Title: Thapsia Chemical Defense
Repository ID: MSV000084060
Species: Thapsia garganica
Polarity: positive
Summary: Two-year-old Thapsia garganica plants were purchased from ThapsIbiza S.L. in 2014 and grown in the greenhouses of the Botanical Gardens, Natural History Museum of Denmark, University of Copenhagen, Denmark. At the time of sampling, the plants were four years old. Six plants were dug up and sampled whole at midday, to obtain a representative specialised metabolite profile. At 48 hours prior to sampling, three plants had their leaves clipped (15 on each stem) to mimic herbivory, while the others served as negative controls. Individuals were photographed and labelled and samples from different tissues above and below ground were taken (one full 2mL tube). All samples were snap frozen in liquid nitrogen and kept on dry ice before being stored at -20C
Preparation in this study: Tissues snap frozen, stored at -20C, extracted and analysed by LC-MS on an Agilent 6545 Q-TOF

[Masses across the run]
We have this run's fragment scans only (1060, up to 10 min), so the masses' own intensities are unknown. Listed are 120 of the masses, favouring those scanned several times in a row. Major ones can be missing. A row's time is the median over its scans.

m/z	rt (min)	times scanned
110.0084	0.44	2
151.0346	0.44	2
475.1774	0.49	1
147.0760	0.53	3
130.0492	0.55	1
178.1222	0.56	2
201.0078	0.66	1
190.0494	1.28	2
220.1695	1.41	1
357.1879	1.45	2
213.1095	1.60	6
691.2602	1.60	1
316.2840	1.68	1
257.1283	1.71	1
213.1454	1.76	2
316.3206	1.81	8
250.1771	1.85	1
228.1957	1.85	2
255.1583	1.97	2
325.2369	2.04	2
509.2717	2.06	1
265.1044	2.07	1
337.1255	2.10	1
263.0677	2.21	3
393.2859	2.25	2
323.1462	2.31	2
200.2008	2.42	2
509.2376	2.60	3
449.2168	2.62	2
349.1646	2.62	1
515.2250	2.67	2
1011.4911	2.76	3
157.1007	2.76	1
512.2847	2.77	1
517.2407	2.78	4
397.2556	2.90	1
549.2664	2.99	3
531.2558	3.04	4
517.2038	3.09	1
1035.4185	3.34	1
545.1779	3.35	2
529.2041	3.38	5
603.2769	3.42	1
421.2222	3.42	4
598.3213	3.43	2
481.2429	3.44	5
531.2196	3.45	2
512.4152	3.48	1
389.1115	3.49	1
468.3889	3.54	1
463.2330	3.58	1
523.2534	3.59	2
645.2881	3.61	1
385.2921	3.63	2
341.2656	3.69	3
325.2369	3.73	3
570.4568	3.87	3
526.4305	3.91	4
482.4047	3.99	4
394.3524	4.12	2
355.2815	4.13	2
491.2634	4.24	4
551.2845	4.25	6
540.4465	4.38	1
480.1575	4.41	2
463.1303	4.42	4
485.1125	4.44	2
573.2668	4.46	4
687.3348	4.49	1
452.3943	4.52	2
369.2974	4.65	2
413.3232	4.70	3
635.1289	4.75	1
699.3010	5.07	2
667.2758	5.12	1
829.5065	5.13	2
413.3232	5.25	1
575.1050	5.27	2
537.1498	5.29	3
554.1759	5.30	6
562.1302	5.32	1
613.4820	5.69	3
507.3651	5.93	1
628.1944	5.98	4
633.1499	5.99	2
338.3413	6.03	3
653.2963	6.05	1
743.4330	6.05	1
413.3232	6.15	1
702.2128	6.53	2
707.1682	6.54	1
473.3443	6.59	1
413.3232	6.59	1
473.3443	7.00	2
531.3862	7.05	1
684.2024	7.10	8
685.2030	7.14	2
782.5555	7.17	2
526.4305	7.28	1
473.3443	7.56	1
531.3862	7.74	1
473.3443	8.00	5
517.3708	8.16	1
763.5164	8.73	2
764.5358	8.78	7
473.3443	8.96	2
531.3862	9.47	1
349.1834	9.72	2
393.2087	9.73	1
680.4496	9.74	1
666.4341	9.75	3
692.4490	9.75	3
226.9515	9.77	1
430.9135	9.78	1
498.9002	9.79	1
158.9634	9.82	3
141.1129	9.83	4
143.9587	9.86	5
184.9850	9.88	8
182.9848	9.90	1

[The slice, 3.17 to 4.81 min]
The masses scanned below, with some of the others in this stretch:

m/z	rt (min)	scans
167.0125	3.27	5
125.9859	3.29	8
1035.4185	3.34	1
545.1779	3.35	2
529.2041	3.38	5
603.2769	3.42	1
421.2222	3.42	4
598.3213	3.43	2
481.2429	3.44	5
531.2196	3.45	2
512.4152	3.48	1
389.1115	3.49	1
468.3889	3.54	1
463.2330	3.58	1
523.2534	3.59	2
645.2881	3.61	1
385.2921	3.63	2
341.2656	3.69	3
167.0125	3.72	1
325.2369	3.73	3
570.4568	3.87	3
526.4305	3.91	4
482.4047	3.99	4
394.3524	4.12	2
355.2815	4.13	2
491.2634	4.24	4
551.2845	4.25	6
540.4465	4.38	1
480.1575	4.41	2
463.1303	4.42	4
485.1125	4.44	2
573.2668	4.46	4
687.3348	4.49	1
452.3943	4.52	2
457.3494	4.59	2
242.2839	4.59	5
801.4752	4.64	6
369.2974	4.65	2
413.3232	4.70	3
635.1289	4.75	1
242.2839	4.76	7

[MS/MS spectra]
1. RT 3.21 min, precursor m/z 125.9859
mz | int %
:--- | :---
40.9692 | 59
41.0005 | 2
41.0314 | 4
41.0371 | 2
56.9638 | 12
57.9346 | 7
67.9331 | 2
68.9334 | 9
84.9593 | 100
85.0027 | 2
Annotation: Likely inorganic or metal-containing ion. (p = 0.80)

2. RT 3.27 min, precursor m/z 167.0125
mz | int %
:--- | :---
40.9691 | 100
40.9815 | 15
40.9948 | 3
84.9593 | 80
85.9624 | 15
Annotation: Likely inorganic or metal-containing ion. (p = 0.80)

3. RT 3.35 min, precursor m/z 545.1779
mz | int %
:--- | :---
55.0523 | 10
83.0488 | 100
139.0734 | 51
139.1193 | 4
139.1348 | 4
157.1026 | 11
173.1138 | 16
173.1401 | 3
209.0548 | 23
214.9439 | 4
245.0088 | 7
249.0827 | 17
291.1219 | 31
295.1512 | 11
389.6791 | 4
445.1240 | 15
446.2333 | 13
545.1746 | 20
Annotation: Likely formula C26H34O10 ([M+K]+, ion C26H34KO10+). This ion alone may not settle the call. (p = 0.83)

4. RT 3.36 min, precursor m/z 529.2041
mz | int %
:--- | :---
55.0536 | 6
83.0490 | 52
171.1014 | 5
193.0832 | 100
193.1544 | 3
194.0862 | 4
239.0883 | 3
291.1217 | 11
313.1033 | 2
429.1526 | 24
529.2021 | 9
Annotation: Elutes with scan 3, and together they fit one molecule, C26H34O10, as [M+K]+ there and [M+Na]+ here. Likely Neohelmanthicin A, CC=C(C)C(=O)OC(c1cc(OC)c2c(c1)OCO2)C(C)OC(=O)C(C)(O)C(C)OC(=O)C(C)=CC (C26H34O10, [M+Na]+). (p = 0.73).
Structure candidates for C26H34O10 [M+Na]+, most likely first: Neohelmanthicin A, CC=C(C)C(=O)OC(c1cc(OC)c2c(c1)OCO2)C(C)OC(=O)C(C)(O)C(C)OC(=O)C(C)=CC: 0.73; CC=C(C)C(=O)OC(c1cc(OC)c2c(c1)OCO2)C(C)OC(=O)C(C)(OC(=O)C(C)=CC)C(C)O: 0.03; none of these: 0.24

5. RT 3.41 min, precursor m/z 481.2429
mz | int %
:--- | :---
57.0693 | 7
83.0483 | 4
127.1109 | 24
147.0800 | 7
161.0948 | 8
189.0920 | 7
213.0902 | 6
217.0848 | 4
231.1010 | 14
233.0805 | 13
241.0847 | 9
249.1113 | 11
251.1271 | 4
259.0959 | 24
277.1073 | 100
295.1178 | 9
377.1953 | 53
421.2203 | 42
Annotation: Assigned ions: 421.2203 C23H33O7+, 377.1953 C21H29O6+, 277.1073 C15H17O5+, 259.0959 C15H15O4+, 231.1010 C14H15O3+, 127.1109 C8H15O+. Best ion formula, uncertain: C25H37O9+. (p = 0.57)

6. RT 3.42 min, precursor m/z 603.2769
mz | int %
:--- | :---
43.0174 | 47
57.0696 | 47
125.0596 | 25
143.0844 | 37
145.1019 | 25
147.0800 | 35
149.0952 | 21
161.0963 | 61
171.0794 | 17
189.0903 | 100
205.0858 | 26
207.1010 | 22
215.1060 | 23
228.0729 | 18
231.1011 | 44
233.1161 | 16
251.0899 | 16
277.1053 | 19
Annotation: Tentatively CC=C(C)C(=O)OC1C(C)=C2C(C1OC(=O)CCCCCCC)C(C)(OC(C)=O)CC(O)C1(O)C2OC(=O)C1(C)O or a related isomer (C30H44O11, [M+Na]+). (p = 0.51).
Structure candidates for C30H44O11 [M+Na]+, most likely first: CC=C(C)C(=O)OC1C(C)=C2C(C1OC(=O)CCCCCCC)C(C)(OC(C)=O)CC(O)C1(O)C2OC(=O)C1(C)O: 0.43; CC=C(C)C(=O)OC1C(C)=C2C(C1OC(=O)CCCCCCC)C(C)(OC(C)=O)CC1OC(=O)C(C)(O)C1(O)C2O: 0.08; none of these: 0.49

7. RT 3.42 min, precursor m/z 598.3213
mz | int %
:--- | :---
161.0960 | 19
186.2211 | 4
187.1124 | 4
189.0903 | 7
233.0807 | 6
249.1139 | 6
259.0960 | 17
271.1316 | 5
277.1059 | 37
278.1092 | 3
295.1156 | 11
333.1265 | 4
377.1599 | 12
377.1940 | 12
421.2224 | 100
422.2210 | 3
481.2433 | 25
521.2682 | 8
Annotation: Comes out with scan 6, and together they fit one molecule, C30H44O11, as [M+Na]+ there and [M+NH4]+ here. Assigned product ions: 481.2433 C25H37O9+, 421.2224 C23H33O7+, 377.1599 C20H25O7+, 277.1059 C15H17O5+, 259.0960 C15H15O4+, 161.0960 C11H13O+. [M+NH4]+ of C30H44O11; best candidate, uncertain: CC=C(C)C(=O)OC1C(C)=C2C(C1OC(=O)CCCCCCC)C(C)(OC(C)=O)CC(O)C1(O)C2OC(=O)C1(C)O. (p = 0.52). Class: Carboxylic acids and derivatives.
Structure candidates for C30H44O11 [M+NH4]+, most likely first: CC=C(C)C(=O)OC1C(C)=C2C(C1OC(=O)CCCCCCC)C(C)(OC(C)=O)CC(O)C1(O)C2OC(=O)C1(C)O: 0.52; CC=C(C)C(=O)OC1C(C)=C2C(C1OC(=O)CCCCCCC)C(C)(OC(C)=O)CC1OC(=O)C(C)(O)C1(O)C2O: 0.16; none of these: 0.32

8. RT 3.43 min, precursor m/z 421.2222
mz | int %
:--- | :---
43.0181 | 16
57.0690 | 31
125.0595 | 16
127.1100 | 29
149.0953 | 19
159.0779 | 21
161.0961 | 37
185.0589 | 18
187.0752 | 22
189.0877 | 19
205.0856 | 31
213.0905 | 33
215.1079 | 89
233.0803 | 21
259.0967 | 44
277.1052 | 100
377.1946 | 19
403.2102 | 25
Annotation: Best ion formula, uncertain: C23H33O7+. Possibly formed in the source. (p = 0.59)

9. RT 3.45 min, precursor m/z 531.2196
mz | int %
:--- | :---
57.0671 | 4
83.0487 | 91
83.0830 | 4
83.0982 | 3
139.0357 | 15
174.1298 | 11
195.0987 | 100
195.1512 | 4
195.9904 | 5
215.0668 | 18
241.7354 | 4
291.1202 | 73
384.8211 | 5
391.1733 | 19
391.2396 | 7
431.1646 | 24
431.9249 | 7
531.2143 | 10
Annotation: Peaks explained: 431.1646 C21H28NaO8+, 215.0668 C11H12NaO3+, 195.0987 C9H16NaO3+, 139.0357 C5H8NaO3+, 83.0487 C5H7O+. Tentatively CC=C(C)C(=O)OC(c1cc(OC)c2c(c1)OCO2)C(C)OC(=O)C(C)(O)C(C)OC(=O)CC(C)C or a related isomer (C26H36O10, [M+Na]+). (p = 0.52).
Structure candidates for C26H36O10 [M+Na]+, most likely first: CC=C(C)C(=O)OC(c1cc(OC)c2c(c1)OCO2)C(C)OC(=O)C(C)(O)C(C)OC(=O)CC(C)C: 0.37; CC=C(C)C(=O)OC(c1cc(OC)c2c(c1)OCO2)C(C)OC(=O)C(C)(O)C(C)OC(=O)C(C)CC: 0.26; COc1cc(C(OC(=O)C=C(C)C)C(C)OC(=O)C(C)(O)C(C)OC(=O)CC(C)C)cc2c1OCO2: 0.07; none of these: 0.30

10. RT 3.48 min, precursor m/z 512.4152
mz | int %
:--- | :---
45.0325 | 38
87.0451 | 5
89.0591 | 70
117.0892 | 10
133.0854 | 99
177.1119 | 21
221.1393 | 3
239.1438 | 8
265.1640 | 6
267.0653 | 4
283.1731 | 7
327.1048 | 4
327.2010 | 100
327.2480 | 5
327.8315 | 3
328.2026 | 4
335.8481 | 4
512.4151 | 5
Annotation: Likely formula C26H54O8 ([M+NH4]+, ion C26H58NO8+). (p = 0.92). Class: Organooxygen compounds.
Structure candidates for C26H54O8 [M+NH4]+, most likely first: Dodecylheptaglycol, CCCCCCCCCCCCOCCOCCOCCOCCOCCOCCOCCO: 0.28; CCCCCCCCCCC(C)OCCOCCOCCOCCOCCOCCOCCO (in silico): 0.05; none of these: 0.67

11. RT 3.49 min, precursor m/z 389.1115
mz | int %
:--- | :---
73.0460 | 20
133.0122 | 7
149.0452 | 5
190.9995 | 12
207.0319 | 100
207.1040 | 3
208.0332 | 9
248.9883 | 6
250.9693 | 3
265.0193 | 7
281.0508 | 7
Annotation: Likely siloxane background ion. (p = 0.95)

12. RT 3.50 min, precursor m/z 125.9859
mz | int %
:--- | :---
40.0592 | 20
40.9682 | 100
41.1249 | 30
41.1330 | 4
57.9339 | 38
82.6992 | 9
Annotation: Likely inorganic or metal-containing ion. This scan alone may not settle the call. (p = 0.70)

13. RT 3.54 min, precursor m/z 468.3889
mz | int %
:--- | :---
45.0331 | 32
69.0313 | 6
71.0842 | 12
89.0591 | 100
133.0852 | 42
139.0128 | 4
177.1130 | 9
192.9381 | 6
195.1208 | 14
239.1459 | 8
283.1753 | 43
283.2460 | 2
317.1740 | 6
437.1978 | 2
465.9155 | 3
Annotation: Likely formula C24H50O7 ([M+NH4]+, ion C24H54NO7+). (p = 0.91). Class: Organooxygen compounds. This scan alone may not settle the call.
Structure candidates for C24H50O7 [M+NH4]+, most likely first: Hexaethylene glycol monododecyl ether, CCCCCCCCCCCCOCCOCCOCCOCCOCCOCCO: 0.41; CCCCCCCCCCC(C)OCCOCCOCCOCCOCCOCCO (in silico): 0.04; CCCCCCCC(CCCC)OCCOCCOCCOCCOCCOCCO: 0.03; none of these: 0.52

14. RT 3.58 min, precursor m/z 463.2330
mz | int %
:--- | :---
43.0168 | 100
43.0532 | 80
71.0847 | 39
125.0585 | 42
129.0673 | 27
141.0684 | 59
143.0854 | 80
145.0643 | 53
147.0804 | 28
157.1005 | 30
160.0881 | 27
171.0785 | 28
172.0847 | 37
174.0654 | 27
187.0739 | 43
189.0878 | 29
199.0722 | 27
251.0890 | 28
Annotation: Best ion formula, uncertain: C25H35O8+. This scan alone may not settle the call. (p = 0.77)

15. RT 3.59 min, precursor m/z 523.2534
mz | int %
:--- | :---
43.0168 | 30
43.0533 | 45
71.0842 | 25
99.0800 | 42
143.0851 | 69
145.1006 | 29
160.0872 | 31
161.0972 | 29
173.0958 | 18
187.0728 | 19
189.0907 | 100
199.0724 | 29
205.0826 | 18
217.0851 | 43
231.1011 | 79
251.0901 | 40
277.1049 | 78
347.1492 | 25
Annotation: Assigned ions: 277.1049 C15H17O5+, 231.1011 C14H15O3+, 189.0907 C12H13O2+. Best ion formula, uncertain: C27H39O10+. (p = 0.72)

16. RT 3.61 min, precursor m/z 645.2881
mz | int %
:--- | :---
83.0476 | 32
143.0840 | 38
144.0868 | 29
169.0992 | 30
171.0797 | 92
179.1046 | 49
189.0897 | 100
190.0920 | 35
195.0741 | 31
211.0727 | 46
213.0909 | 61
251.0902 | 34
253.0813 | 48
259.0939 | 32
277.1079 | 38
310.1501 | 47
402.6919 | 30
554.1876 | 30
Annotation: Tentatively thapsigargicin, CC=C(C)C(=O)OC1C(C)=C2C(C1OC(=O)CCCCC)C(C)(OC(C)=O)CC(OC(=O)CCC)C1(O)C2OC(=O)C1(C)O or a related isomer (C32H46O12, [M+Na]+). (p = 0.50) Class: Carboxylic acids and derivatives. This ion alone may not settle the call.

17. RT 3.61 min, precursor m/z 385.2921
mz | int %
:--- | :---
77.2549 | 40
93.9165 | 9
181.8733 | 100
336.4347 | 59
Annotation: Composition C20H42NaO5+; not identified further. This ion alone may not settle the call. Some main peaks are unassigned, so the spectrum may be mixed.

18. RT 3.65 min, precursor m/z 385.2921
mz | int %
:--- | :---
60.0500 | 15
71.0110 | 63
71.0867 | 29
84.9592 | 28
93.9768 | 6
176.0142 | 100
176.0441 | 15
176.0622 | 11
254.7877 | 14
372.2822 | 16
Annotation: Composition C20H42NaO5+; not identified further. This ion alone may not settle the call. Some main peaks are unassigned, so the spectrum may be mixed.

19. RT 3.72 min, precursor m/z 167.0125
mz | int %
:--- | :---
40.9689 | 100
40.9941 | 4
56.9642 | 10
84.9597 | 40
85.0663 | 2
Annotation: Likely inorganic or metal-containing ion. (p = 0.80)

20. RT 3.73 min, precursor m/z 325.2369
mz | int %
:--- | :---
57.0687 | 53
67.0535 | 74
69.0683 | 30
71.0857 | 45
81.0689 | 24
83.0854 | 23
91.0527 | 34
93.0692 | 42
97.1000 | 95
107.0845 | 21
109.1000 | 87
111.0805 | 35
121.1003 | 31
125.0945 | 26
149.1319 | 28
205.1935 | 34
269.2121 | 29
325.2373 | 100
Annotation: Likely formula C19H32O4 ([M+H]+, ion C19H33O4+). This scan alone may not settle the call. (p = 0.79)

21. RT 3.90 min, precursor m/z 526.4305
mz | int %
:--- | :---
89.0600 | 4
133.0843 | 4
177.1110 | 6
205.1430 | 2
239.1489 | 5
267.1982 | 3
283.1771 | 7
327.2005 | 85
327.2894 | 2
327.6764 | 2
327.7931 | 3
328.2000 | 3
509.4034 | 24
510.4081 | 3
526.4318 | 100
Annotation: Likely formula C27H56O8 ([M+NH4]+, ion C27H60NO8+). (p = 0.89) Class: Organooxygen compounds.

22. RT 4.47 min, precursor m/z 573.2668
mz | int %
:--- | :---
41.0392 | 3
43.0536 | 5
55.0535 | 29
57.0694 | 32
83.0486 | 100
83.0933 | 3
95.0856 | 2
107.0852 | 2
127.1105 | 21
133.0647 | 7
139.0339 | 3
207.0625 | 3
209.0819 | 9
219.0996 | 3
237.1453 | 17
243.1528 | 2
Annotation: Likely Neohelmanthicin B, CC=C(C)C(=O)OC(c1cc(OC)c2c(c1)OCO2)C(C)OC(=O)C(C)(O)C(C)OC(=O)CCCCCCC (C29H42O10, [M+Na]+). (p = 0.76).
Structure candidates for C29H42O10 [M+Na]+, most likely first: Neohelmanthicin B, CC=C(C)C(=O)OC(c1cc(OC)c2c(c1)OCO2)C(C)OC(=O)C(C)(O)C(C)OC(=O)CCCCCCC: 0.76; none of these: 0.24

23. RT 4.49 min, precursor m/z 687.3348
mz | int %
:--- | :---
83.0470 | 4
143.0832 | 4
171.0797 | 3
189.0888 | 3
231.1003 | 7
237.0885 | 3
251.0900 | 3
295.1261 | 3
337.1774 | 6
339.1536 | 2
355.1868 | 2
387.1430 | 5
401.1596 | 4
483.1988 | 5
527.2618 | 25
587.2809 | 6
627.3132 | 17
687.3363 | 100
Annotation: Peaks explained: 483.1988 C25H32NaO8+, 231.1003 C14H15O3+. Likely formula C35H52O12 ([M+Na]+, ion C35H52NaO12+). (p = 0.93). Class: Carboxylic acids and derivatives.
Structure candidates for C35H52O12 [M+Na]+, most likely first: CC=C(C)C(=O)OC1C(C)=C2C(C1OC(=O)CCCCCCC)C(C)(OC(C)=O)CC(OC(=O)C(C)CC)C1(O)C2OC(=O)C1(C)O: 0.21; CC=C(C)C(=O)OC1C(C)=C2C(C1OC(=O)CCCC(C)CC)C(C)(OC(C)=O)CC(OC(=O)C(C)CC)C1(O)C2OC(=O)C1(C)O: 0.07; CC=C(C)C(=O)OC1C(C)=C2C(C1OC(=O)CCCCC(C)C)C(C)(OC(C)=O)CC(OC(=O)C(C)CC)C1(O)C2OC(=O)C1(C)O: 0.03; none of these: 0.69

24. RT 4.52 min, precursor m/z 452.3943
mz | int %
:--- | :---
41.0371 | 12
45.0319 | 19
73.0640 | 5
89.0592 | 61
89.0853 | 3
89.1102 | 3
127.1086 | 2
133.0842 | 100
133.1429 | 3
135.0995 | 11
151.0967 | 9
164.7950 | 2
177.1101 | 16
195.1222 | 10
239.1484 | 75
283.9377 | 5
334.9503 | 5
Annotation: Composition C24H54NO6+; not identified further. This scan alone may not settle the call.

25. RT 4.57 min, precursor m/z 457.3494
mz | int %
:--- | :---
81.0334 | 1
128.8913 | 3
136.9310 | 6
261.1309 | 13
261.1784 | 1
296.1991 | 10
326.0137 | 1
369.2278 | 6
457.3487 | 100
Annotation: Composition C24H50NaO6+; not identified further. This ion alone may not settle the call.

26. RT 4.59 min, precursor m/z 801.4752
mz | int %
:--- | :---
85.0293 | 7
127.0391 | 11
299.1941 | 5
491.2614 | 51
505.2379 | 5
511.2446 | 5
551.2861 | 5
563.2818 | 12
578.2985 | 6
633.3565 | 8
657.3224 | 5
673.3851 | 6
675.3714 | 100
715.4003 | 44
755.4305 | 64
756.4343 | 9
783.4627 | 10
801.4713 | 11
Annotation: Precursor loses C2H6O to 755.4305. Fragments with one fitting formula: 85.0293 C4H5O2+.

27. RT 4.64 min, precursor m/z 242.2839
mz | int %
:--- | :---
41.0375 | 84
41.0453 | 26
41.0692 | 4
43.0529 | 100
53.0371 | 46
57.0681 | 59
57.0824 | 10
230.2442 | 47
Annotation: Composition C16H36N+; not identified further. (p = 0.98) Class: Organonitrogen compounds. This scan alone may not settle the call.

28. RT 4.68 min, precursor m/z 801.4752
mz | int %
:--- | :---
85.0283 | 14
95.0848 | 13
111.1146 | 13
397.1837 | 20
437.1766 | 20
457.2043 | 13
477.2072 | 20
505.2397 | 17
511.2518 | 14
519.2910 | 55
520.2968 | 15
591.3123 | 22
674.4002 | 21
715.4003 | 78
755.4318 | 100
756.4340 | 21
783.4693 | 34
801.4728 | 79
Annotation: Fragment formulas: 755.4318 C41H64NaO11+, 85.0283 C4H5O2+. Best ion formula, uncertain: C43H70NaO12+. (p = 0.60)

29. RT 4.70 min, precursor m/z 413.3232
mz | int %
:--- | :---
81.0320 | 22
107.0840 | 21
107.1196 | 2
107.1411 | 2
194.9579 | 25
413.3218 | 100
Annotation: Likely formula C22H46O5 ([M+Na]+, ion C22H46NaO5+). This scan alone may not settle the call. (p = 0.73).
Structure candidates for C22H46O5 [M+Na]+, most likely first: 2-[2-[2-(2-tetradecoxyethoxy)ethoxy]ethoxy]ethanol, CCCCCCCCCCCCCCOCCOCCOCCOCCO: 0.35; none of these: 0.65

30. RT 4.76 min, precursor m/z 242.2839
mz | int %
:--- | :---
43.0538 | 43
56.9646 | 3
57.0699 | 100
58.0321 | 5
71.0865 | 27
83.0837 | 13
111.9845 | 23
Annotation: Composition C16H36N+; not identified further. (p = 0.98) Class: Organonitrogen compounds. This scan alone may not settle the call.

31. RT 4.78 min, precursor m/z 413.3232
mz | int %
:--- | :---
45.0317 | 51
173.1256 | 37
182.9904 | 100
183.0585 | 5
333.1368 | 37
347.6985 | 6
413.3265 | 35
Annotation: Best ion formula, uncertain: C22H46NaO5+. This scan alone may not settle the call. Some main peaks are unassigned, so the spectrum may be mixed.

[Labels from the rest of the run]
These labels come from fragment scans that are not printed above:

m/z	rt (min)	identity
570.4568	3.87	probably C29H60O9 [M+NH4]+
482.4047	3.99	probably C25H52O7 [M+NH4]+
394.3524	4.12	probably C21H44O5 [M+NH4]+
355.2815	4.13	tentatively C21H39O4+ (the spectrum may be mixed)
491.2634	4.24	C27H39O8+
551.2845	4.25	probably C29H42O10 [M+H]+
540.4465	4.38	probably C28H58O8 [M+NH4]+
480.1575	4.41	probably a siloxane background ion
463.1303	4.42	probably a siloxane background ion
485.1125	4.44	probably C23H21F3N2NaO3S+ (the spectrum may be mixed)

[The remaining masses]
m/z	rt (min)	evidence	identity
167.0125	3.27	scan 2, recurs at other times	probably an inorganic or metal-containing ion (perhaps background, or a peak's tail)
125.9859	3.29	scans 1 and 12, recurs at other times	probably an inorganic or metal-containing ion (perhaps background, or a peak's tail)
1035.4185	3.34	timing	probably [2M+Na]+ of the molecule that gives 529.2041 (likely Neohelmanthicin A)
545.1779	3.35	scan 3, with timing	probably [M+K]+ of the molecule that gives 529.2041 (likely Neohelmanthicin A)
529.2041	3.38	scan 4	likely Neohelmanthicin A, C26H34O10 [M+Na]+
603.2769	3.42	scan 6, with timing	probably [M+Na]+ of the molecule that gives 598.3213 (C30H44O11)
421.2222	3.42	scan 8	tentatively C23H33O7+
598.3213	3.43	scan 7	tentatively CC=C(C)C(=O)OC1C(C)=C2C(C1OC(=O)CCCCCCC)C(C)(OC(C)=O)CC(O)C1(O)C2OC(=O)C1(C)O, C30H44O11 [M+NH4]+
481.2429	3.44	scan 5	tentatively C25H37O9+
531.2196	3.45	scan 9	tentatively CC=C(C)C(=O)OC(c1cc(OC)c2c(c1)OCO2)C(C)OC(=O)C(C)(O)C(C)OC(=O)CC(C)C or an isomer, C26H36O10 [M+Na]+
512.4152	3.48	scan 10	probably C26H54O8 [M+NH4]+
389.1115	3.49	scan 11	probably a siloxane background ion
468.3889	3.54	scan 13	probably C24H50O7 [M+NH4]+
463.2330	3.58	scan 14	tentatively C25H35O8+
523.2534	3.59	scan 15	tentatively C27H39O10+
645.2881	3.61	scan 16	tentatively thapsigargicin or an isomer, C32H46O12 [M+Na]+
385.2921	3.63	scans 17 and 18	probably C20H42NaO5+ (the spectrum may be mixed)
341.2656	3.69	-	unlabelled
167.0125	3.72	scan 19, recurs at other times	probably an inorganic or metal-containing ion (perhaps background, or a peak's tail)
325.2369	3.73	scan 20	probably C19H32O4 [M+H]+
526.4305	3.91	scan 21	probably C27H56O8 [M+NH4]+
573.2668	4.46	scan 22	likely Neohelmanthicin B, C29H42O10 [M+Na]+
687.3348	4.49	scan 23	probably C35H52O12 [M+Na]+
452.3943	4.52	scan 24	probably C24H54NO6+
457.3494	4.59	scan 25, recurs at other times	probably C24H50NaO6+ (perhaps background, or a peak's tail)
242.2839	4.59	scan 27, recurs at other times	probably C16H36N+ (perhaps background, or a peak's tail)
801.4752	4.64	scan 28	tentatively C43H70NaO12+
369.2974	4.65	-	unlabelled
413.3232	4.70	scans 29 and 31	probably C22H46O5 [M+Na]+
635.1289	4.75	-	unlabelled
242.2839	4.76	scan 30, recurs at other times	probably C16H36N+ (perhaps background, or a peak's tail)

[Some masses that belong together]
- At 3.38 min, 3 masses probably come from one molecule, likely Neohelmanthicin A (C26H34O10): 529.2041 [M+Na]+, 545.1779 [M+K]+ and 1035.4185 [2M+Na]+.
- At 3.43 min, 2 masses probably come from one molecule, tentatively CC=C(C)C(=O)OC1C(C)=C2C(C1OC(=O)CCCCCCC)C(C)(OC(C)=O)CC(O)C1(O)C2OC(=O)C1(C)O (C30H44O11): 598.3213 [M+NH4]+ and 603.2769 [M+Na]+.